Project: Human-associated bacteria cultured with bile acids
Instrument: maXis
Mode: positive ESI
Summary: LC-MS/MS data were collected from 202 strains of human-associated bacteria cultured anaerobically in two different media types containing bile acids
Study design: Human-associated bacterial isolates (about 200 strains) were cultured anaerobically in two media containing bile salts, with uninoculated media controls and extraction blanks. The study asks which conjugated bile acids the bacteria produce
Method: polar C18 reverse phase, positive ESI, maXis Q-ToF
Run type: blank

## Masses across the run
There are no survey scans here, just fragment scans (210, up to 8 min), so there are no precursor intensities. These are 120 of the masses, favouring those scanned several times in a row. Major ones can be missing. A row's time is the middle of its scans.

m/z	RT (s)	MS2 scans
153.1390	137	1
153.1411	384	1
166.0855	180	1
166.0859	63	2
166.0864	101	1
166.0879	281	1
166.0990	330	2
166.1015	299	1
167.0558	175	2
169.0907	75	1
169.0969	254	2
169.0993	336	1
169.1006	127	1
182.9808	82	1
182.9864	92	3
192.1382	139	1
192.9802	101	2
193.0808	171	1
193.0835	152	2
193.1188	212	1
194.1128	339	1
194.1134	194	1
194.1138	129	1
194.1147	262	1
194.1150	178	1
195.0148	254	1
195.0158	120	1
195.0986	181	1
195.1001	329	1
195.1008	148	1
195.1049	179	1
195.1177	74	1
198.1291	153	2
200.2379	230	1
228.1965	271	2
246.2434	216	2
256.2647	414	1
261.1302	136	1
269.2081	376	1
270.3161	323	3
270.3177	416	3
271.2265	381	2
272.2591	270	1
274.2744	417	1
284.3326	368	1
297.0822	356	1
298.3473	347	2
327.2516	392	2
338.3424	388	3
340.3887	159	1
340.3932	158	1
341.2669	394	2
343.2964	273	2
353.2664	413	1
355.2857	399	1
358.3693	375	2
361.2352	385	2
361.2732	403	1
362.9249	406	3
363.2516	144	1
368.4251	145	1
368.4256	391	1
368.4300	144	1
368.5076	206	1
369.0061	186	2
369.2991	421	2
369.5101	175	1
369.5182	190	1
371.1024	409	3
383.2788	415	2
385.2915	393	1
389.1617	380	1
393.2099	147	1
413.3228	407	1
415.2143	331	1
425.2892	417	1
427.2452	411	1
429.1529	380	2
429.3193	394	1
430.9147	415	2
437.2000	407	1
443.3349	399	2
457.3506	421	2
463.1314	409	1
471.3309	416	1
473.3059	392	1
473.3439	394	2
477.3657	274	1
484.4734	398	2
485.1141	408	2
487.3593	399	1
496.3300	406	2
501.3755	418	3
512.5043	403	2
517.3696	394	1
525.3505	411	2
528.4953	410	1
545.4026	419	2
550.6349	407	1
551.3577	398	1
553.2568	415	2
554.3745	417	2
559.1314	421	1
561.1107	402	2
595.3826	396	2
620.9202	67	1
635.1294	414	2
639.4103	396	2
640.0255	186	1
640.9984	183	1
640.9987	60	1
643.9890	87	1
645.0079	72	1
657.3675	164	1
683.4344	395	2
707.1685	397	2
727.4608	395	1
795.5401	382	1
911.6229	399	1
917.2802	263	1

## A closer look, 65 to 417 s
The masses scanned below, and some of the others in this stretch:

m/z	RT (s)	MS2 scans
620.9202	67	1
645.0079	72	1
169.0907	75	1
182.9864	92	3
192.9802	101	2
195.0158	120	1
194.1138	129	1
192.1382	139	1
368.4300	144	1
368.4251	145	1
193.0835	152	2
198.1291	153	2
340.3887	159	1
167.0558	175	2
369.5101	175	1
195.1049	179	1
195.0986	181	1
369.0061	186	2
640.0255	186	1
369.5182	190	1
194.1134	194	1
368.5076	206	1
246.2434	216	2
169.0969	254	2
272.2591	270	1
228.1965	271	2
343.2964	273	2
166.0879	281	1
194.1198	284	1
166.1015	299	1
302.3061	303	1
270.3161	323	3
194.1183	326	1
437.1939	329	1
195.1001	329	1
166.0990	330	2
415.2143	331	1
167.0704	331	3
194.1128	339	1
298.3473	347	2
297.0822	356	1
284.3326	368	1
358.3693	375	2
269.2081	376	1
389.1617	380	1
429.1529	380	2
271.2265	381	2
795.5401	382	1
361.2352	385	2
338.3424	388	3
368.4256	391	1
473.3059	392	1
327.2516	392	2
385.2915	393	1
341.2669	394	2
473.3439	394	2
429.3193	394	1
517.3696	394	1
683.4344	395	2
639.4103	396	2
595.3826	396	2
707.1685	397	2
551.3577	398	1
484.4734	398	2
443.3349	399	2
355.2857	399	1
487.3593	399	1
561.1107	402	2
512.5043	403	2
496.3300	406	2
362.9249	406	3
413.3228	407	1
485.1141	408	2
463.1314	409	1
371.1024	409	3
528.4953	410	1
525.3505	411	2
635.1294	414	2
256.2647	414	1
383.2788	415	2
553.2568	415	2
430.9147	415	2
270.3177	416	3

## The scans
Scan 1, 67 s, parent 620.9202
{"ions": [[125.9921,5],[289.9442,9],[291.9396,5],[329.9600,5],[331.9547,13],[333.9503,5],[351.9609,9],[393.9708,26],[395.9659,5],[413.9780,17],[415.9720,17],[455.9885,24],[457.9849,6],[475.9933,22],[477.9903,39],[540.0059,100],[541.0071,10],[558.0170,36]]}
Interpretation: Reads as inorganic or metal-containing ion. (p = 0.80)

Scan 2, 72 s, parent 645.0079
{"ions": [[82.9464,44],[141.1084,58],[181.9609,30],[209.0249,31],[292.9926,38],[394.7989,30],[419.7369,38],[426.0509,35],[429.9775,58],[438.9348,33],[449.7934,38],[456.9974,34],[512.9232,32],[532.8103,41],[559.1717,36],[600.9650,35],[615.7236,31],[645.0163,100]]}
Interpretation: Reads as inorganic or metal-containing ion. (p = 0.65)

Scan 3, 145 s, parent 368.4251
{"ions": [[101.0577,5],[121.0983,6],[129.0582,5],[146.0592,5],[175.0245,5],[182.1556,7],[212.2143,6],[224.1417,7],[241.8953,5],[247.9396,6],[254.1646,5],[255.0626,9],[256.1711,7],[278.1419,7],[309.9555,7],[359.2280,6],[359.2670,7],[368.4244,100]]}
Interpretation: Tentative composition C25H54N+.

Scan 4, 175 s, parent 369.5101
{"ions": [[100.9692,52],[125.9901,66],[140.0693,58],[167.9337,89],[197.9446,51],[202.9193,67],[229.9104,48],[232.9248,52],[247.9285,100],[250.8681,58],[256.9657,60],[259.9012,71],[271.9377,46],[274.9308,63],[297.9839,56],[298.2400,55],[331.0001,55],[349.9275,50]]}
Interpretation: Reads as inorganic or metal-containing ion. (p = 0.65)

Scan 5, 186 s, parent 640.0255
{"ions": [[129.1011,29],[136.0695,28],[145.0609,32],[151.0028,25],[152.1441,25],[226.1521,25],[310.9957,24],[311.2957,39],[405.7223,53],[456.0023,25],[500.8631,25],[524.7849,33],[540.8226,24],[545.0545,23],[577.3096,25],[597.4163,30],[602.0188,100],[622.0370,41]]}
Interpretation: Small ions: 152.1441 C10H18N+, 145.0609 C5H9N2O3+.

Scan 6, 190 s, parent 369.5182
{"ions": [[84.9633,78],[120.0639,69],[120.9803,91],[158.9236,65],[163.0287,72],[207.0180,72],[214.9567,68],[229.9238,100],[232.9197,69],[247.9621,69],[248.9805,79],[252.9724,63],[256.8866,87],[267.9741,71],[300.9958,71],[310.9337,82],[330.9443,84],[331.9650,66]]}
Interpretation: Reads as inorganic or metal-containing ion. (p = 0.65)

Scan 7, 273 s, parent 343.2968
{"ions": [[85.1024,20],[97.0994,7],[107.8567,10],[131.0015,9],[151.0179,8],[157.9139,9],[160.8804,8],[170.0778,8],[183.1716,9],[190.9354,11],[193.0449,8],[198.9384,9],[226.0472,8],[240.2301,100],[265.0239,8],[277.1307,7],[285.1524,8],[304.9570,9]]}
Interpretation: Tentative composition C19H39N2O3+.

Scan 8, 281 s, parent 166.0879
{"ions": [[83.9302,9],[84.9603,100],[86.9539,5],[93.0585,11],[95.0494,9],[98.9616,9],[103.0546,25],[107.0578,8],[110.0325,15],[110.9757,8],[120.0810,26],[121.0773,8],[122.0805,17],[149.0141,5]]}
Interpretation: Small ions: 120.0810 C8H10N+, 103.0546 C8H7+, 95.0494 C6H7O+.

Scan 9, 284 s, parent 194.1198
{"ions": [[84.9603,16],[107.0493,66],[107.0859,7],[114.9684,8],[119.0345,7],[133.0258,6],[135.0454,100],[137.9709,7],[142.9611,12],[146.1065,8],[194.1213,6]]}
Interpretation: Tentative composition C11H16NO2+.

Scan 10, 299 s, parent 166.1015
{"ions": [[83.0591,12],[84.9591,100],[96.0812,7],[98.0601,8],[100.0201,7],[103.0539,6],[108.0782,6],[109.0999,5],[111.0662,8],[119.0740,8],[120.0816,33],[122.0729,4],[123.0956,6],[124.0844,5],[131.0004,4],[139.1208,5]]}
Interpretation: Unknown.

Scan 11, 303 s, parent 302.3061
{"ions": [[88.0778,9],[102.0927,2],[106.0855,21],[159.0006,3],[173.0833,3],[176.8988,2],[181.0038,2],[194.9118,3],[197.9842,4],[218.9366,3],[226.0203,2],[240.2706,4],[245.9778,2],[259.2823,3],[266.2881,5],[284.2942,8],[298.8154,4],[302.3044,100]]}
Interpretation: Ion formula C18H40NO2+; adduct and structure open.

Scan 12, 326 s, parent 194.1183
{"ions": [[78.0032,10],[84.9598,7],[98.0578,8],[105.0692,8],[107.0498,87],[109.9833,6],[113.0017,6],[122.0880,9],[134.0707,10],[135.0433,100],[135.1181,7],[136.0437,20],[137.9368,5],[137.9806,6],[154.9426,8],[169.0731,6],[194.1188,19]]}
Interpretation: Ion formula C11H16NO2+; adduct and structure open. A better scan would help confirm this. (p = 0.97).
Ranked candidates: 0.13 (4-carboxyphenyl)methyl-trimethylazanium, C[N+](C)(C)Cc1ccc(C(=O)O)cc1 as [M]+; 0.03 2-phenyl-2-(trimethylazaniumyl)acetate, C[N+](C)(C)C(C(=O)[O-])c1ccccc1 as [M+H]+; 0.03 C[N+](C)(C)CC(=O)c1ccc(O)cc1 as [M]+ (in silico); 0.81 something else
Annotated peaks: m/z 105.0692 C8H9+ loss of C3H7NO2; m/z 107.0498 C7H7O+ loss of C4H9NO; m/z 135.0433 C8H7O2+ loss of C3H9N; m/z 194.1188 C11H16NO2+ (precursor)

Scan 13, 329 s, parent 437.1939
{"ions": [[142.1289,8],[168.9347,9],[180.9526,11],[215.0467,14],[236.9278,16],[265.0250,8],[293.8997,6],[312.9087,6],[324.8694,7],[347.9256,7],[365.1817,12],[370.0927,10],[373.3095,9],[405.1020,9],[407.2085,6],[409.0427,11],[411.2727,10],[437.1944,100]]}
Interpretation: Tentative composition C24H30NaO6+. A better scan would help confirm this.

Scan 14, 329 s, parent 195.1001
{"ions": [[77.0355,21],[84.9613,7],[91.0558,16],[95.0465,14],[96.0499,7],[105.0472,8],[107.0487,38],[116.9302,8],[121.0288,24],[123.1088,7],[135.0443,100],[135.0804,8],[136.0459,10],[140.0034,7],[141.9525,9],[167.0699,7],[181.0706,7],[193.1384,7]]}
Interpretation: Tentative composition C9H16NaO3+. A better scan would help confirm this. Some main peaks are unassigned, so the spectrum may be mixed.

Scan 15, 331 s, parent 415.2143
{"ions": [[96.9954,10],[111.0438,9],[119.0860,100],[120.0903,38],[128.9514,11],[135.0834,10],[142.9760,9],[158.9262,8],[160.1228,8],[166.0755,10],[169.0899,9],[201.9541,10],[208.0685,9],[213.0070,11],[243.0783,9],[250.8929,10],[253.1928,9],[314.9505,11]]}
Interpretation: Likely formula C24H30O6 ([M+H]+, ion C24H31O6+). A better scan would help confirm this. (p = 0.71).
Ranked candidates for C24H32O7 [M+H-H2O]+: 0.14 COCC(Cc1ccc(OC)c(OC)c1)C(COC)Cc1cc(OC)c2c(c1)OCO2; 0.86 something else
Annotated peaks: m/z 111.0438 C6H7O2+; m/z 119.0860 C9H11+

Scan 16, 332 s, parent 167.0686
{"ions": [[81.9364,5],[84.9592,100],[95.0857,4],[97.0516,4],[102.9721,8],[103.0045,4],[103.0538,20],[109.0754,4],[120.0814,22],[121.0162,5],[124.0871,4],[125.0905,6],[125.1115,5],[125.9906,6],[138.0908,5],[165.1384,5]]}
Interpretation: Small ions: 103.0538 C8H7+.

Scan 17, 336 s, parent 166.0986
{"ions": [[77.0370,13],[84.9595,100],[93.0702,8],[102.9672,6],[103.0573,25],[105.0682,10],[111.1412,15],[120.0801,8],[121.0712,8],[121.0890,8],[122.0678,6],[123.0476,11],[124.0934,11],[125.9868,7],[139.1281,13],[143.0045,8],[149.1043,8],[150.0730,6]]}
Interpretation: Tentative composition C8H12N3O+. A better scan would help confirm this. Some main peaks are unassigned, so the spectrum may be mixed.

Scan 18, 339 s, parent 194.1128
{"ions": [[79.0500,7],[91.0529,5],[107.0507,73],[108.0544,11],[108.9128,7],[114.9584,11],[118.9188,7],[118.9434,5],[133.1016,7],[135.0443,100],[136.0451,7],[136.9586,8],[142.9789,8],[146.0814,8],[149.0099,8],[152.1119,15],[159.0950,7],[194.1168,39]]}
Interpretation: Small ions: 146.0814 C6H12NO3+, 133.1016 C10H13+.

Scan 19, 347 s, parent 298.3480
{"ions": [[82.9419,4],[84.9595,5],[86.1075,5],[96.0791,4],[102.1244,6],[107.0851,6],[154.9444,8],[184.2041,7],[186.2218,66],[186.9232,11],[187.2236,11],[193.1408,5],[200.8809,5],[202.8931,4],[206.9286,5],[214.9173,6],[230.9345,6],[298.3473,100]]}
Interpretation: Ion formula C20H44N+; adduct and structure open. A better scan would help confirm this. (p = 0.96).
Annotated peaks: m/z 186.2218 C12H28N+ loss of C8H16; m/z 298.3473 C20H44N+ (precursor)

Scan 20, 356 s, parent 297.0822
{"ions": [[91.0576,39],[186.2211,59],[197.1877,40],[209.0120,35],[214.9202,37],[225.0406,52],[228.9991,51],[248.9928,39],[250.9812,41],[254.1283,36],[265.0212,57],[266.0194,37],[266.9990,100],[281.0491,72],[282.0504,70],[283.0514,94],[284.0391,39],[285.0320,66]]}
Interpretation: Reads as siloxane background ion. A better scan would help confirm this. (p = 0.93)

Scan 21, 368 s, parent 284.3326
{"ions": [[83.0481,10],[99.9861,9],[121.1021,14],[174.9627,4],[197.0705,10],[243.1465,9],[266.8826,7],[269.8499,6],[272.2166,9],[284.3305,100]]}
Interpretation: Tentative composition C19H42N+. A better scan would help confirm this.

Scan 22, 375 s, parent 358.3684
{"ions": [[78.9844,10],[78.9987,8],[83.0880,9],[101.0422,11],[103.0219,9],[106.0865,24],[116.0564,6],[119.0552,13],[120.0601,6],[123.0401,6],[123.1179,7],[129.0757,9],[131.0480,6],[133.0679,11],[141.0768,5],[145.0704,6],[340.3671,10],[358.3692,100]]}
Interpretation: Tentative composition C22H48NO2+.

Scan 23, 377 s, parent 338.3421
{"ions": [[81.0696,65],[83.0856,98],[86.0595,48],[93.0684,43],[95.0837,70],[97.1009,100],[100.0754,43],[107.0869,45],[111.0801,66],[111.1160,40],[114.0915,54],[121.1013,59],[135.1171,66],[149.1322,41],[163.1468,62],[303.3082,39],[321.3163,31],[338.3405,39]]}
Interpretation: Likely formula C22H43NO ([M+H]+, ion C22H44NO+). (p = 0.94). Likely class: Fatty Acyls.
Annotated peaks: m/z 81.0696 C6H9+; m/z 83.0856 C6H11+; m/z 86.0595 C4H8NO+; m/z 97.1009 C7H13+; m/z 100.0754 C5H10NO+; m/z 111.0801 C7H11O+; m/z 111.1160 C8H15+; m/z 114.0915 C6H12NO+; m/z 121.1013 C9H13+; m/z 135.1171 C10H15+; m/z 149.1322 C11H17+; m/z 321.3163 C22H41O+ loss of NH3; m/z 338.3405 C22H44NO+ (precursor)

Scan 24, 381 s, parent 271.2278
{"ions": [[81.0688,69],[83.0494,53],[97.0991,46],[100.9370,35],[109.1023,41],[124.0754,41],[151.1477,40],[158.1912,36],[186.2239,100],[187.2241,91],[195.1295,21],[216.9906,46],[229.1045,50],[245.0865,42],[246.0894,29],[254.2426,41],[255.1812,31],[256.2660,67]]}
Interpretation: Small ions: 151.1477 C11H19+, 83.0494 C5H7O+.

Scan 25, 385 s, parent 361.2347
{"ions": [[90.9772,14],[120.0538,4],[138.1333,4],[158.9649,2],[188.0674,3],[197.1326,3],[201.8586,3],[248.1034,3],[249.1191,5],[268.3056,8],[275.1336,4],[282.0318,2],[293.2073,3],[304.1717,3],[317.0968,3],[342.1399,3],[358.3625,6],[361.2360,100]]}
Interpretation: Tentative composition C20H34NaO4+. A better scan would help confirm this.

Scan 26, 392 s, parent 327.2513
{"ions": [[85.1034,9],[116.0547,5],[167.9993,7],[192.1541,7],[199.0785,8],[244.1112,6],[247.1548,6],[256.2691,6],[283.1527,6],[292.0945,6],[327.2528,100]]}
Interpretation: Tentative composition C18H32N4Na+. Another ion of the same compound would help confirm this.

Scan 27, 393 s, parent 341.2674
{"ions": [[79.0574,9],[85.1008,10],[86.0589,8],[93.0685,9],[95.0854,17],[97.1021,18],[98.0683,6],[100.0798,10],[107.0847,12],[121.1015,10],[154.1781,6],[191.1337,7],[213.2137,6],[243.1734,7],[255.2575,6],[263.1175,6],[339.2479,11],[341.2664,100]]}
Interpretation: Tentative composition C20H37O4+. A better scan would help confirm this.

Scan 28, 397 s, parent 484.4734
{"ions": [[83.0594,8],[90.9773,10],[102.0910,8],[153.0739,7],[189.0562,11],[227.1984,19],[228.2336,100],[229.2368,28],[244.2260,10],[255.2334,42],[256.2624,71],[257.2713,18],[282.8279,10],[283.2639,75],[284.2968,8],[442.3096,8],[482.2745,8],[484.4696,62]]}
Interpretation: Ion formula C30H62NO3+; adduct and structure open. A better scan would help confirm this.

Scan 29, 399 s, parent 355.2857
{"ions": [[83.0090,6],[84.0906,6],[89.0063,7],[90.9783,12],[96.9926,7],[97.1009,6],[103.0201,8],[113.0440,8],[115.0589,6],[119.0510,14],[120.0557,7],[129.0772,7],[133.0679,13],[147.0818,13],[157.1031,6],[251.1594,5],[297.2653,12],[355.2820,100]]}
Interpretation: Tentative composition C21H39O4+. A better scan would help confirm this.

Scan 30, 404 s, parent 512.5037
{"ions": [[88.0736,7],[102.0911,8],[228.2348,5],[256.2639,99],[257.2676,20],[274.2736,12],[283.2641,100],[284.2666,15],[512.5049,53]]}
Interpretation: Ion formula C32H66NO3+; adduct and structure open. A better scan would help confirm this. (p = 0.94).
Annotated peaks: m/z 102.0911 C5H12NO+; m/z 256.2639 C16H34NO+; m/z 274.2736 C16H36NO2+; m/z 283.2641 C18H35O2+; m/z 512.5049 C32H66NO3+ (precursor)

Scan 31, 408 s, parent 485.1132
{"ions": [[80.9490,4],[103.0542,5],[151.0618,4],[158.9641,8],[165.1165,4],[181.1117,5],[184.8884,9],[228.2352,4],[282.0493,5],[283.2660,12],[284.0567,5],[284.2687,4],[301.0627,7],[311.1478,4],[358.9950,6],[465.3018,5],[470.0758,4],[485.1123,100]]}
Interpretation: Tentative composition C23H21F3N2NaO3S+. Another ion of the same compound would help confirm this.

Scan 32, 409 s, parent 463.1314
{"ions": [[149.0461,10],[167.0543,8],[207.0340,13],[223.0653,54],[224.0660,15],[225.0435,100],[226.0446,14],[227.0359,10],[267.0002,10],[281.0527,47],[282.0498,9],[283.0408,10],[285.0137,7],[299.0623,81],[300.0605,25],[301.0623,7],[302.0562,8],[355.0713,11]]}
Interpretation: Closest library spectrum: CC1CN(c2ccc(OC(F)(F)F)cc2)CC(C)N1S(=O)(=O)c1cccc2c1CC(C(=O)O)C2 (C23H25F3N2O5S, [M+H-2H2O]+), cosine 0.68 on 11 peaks; too weak to name it.

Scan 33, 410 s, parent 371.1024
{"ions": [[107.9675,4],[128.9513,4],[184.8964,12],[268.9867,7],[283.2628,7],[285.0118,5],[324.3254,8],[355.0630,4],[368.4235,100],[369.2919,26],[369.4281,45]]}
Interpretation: Reads as siloxane background ion. A better scan would help confirm this. (p = 0.93)

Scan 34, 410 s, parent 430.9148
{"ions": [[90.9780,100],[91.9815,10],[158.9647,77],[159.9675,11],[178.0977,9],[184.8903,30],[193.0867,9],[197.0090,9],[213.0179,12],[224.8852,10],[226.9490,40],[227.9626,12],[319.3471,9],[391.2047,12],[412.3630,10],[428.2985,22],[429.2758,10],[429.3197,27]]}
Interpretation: Reads as salt cluster ion. A better scan would help confirm this. (p = 0.66)

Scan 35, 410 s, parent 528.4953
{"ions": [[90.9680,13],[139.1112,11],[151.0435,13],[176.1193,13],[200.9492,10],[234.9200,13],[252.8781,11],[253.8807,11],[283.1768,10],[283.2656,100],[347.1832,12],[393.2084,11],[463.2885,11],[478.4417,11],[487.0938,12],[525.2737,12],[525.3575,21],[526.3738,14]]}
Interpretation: Tentative composition C32H66NO4+. A better scan would help confirm this. Some main peaks are unassigned, so the spectrum may be mixed.

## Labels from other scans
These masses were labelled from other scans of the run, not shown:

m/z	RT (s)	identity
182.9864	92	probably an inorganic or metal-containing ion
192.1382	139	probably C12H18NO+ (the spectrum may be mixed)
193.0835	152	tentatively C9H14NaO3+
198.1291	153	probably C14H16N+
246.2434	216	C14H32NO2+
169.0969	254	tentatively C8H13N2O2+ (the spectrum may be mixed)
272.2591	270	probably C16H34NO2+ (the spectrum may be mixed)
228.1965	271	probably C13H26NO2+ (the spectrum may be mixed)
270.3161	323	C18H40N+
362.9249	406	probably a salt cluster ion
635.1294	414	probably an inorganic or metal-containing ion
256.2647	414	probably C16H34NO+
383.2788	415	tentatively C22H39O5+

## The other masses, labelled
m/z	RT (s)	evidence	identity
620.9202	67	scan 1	probably an inorganic or metal-containing ion
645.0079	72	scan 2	probably an inorganic or metal-containing ion
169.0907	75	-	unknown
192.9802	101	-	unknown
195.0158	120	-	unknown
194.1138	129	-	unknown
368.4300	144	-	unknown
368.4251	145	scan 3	tentatively C25H54N+
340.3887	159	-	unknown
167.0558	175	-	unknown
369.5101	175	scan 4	probably an inorganic or metal-containing ion
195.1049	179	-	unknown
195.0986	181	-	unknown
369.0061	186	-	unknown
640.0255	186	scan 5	unknown
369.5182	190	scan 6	probably an inorganic or metal-containing ion
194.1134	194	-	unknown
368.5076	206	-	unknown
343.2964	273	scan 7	tentatively C19H39N2O3+
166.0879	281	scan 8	unknown
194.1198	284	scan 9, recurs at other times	tentatively C11H16NO2+ (perhaps background, or a peak's tail)
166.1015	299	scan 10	unknown
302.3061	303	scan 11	probably C18H40NO2+
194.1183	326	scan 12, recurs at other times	probably C11H16NO2+ (perhaps background, or a peak's tail)
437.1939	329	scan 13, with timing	probably [M+Na]+ of the molecule that gives 415.2143 (C24H30O6)
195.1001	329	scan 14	tentatively C9H16NaO3+ (the spectrum may be mixed)
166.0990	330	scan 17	tentatively C8H12N3O+ (the spectrum may be mixed)
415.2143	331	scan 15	probably C24H30O6 [M+H]+
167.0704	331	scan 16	unknown
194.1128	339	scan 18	unknown
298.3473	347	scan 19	probably C20H44N+
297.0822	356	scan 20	probably a siloxane background ion
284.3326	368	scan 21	tentatively C19H42N+
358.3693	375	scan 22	tentatively C22H48NO2+
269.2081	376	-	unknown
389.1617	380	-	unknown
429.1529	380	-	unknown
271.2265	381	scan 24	unknown
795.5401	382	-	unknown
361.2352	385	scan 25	tentatively C20H34NaO4+
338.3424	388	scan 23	probably C22H43NO [M+H]+
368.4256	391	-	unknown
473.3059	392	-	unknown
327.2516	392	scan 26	tentatively C18H32N4Na+
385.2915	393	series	likely an ethoxylated polymer, one of a series 44.026 Da apart in neutral mass
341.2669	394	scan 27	tentatively C20H37O4+, in a PEG-type series, so probably a contaminant
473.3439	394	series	likely an ethoxylated polymer, one of a series 44.026 Da apart in neutral mass
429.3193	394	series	likely an ethoxylated polymer, one of a series 44.026 Da apart in neutral mass
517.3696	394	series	likely an ethoxylated polymer, one of a series 44.026 Da apart in neutral mass
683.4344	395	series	likely an ethoxylated polymer, one of a series 44.026 Da apart in neutral mass
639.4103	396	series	likely an ethoxylated polymer, one of a series 44.026 Da apart in neutral mass
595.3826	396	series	likely an ethoxylated polymer, one of a series 44.026 Da apart in neutral mass
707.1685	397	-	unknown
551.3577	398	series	likely an ethoxylated polymer, one of a series 44.026 Da apart in neutral mass
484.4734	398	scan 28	probably C30H62NO3+
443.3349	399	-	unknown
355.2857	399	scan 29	tentatively C21H39O4+
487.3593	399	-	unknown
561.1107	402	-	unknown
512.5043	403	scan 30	probably C32H66NO3+
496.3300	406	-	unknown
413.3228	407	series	likely an ethoxylated polymer, one of a series 44.026 Da apart in neutral mass
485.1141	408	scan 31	tentatively C23H21F3N2NaO3S+
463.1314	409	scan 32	unknown
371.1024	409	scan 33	probably a siloxane background ion
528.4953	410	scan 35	tentatively C32H66NO4+ (the spectrum may be mixed)
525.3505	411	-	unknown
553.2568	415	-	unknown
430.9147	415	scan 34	probably a salt cluster ion
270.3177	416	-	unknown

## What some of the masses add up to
- At 331 s, 2 masses probably come from one molecule, C24H30O6: 415.2143 [M+H]+ and 437.1939 [M+Na]+.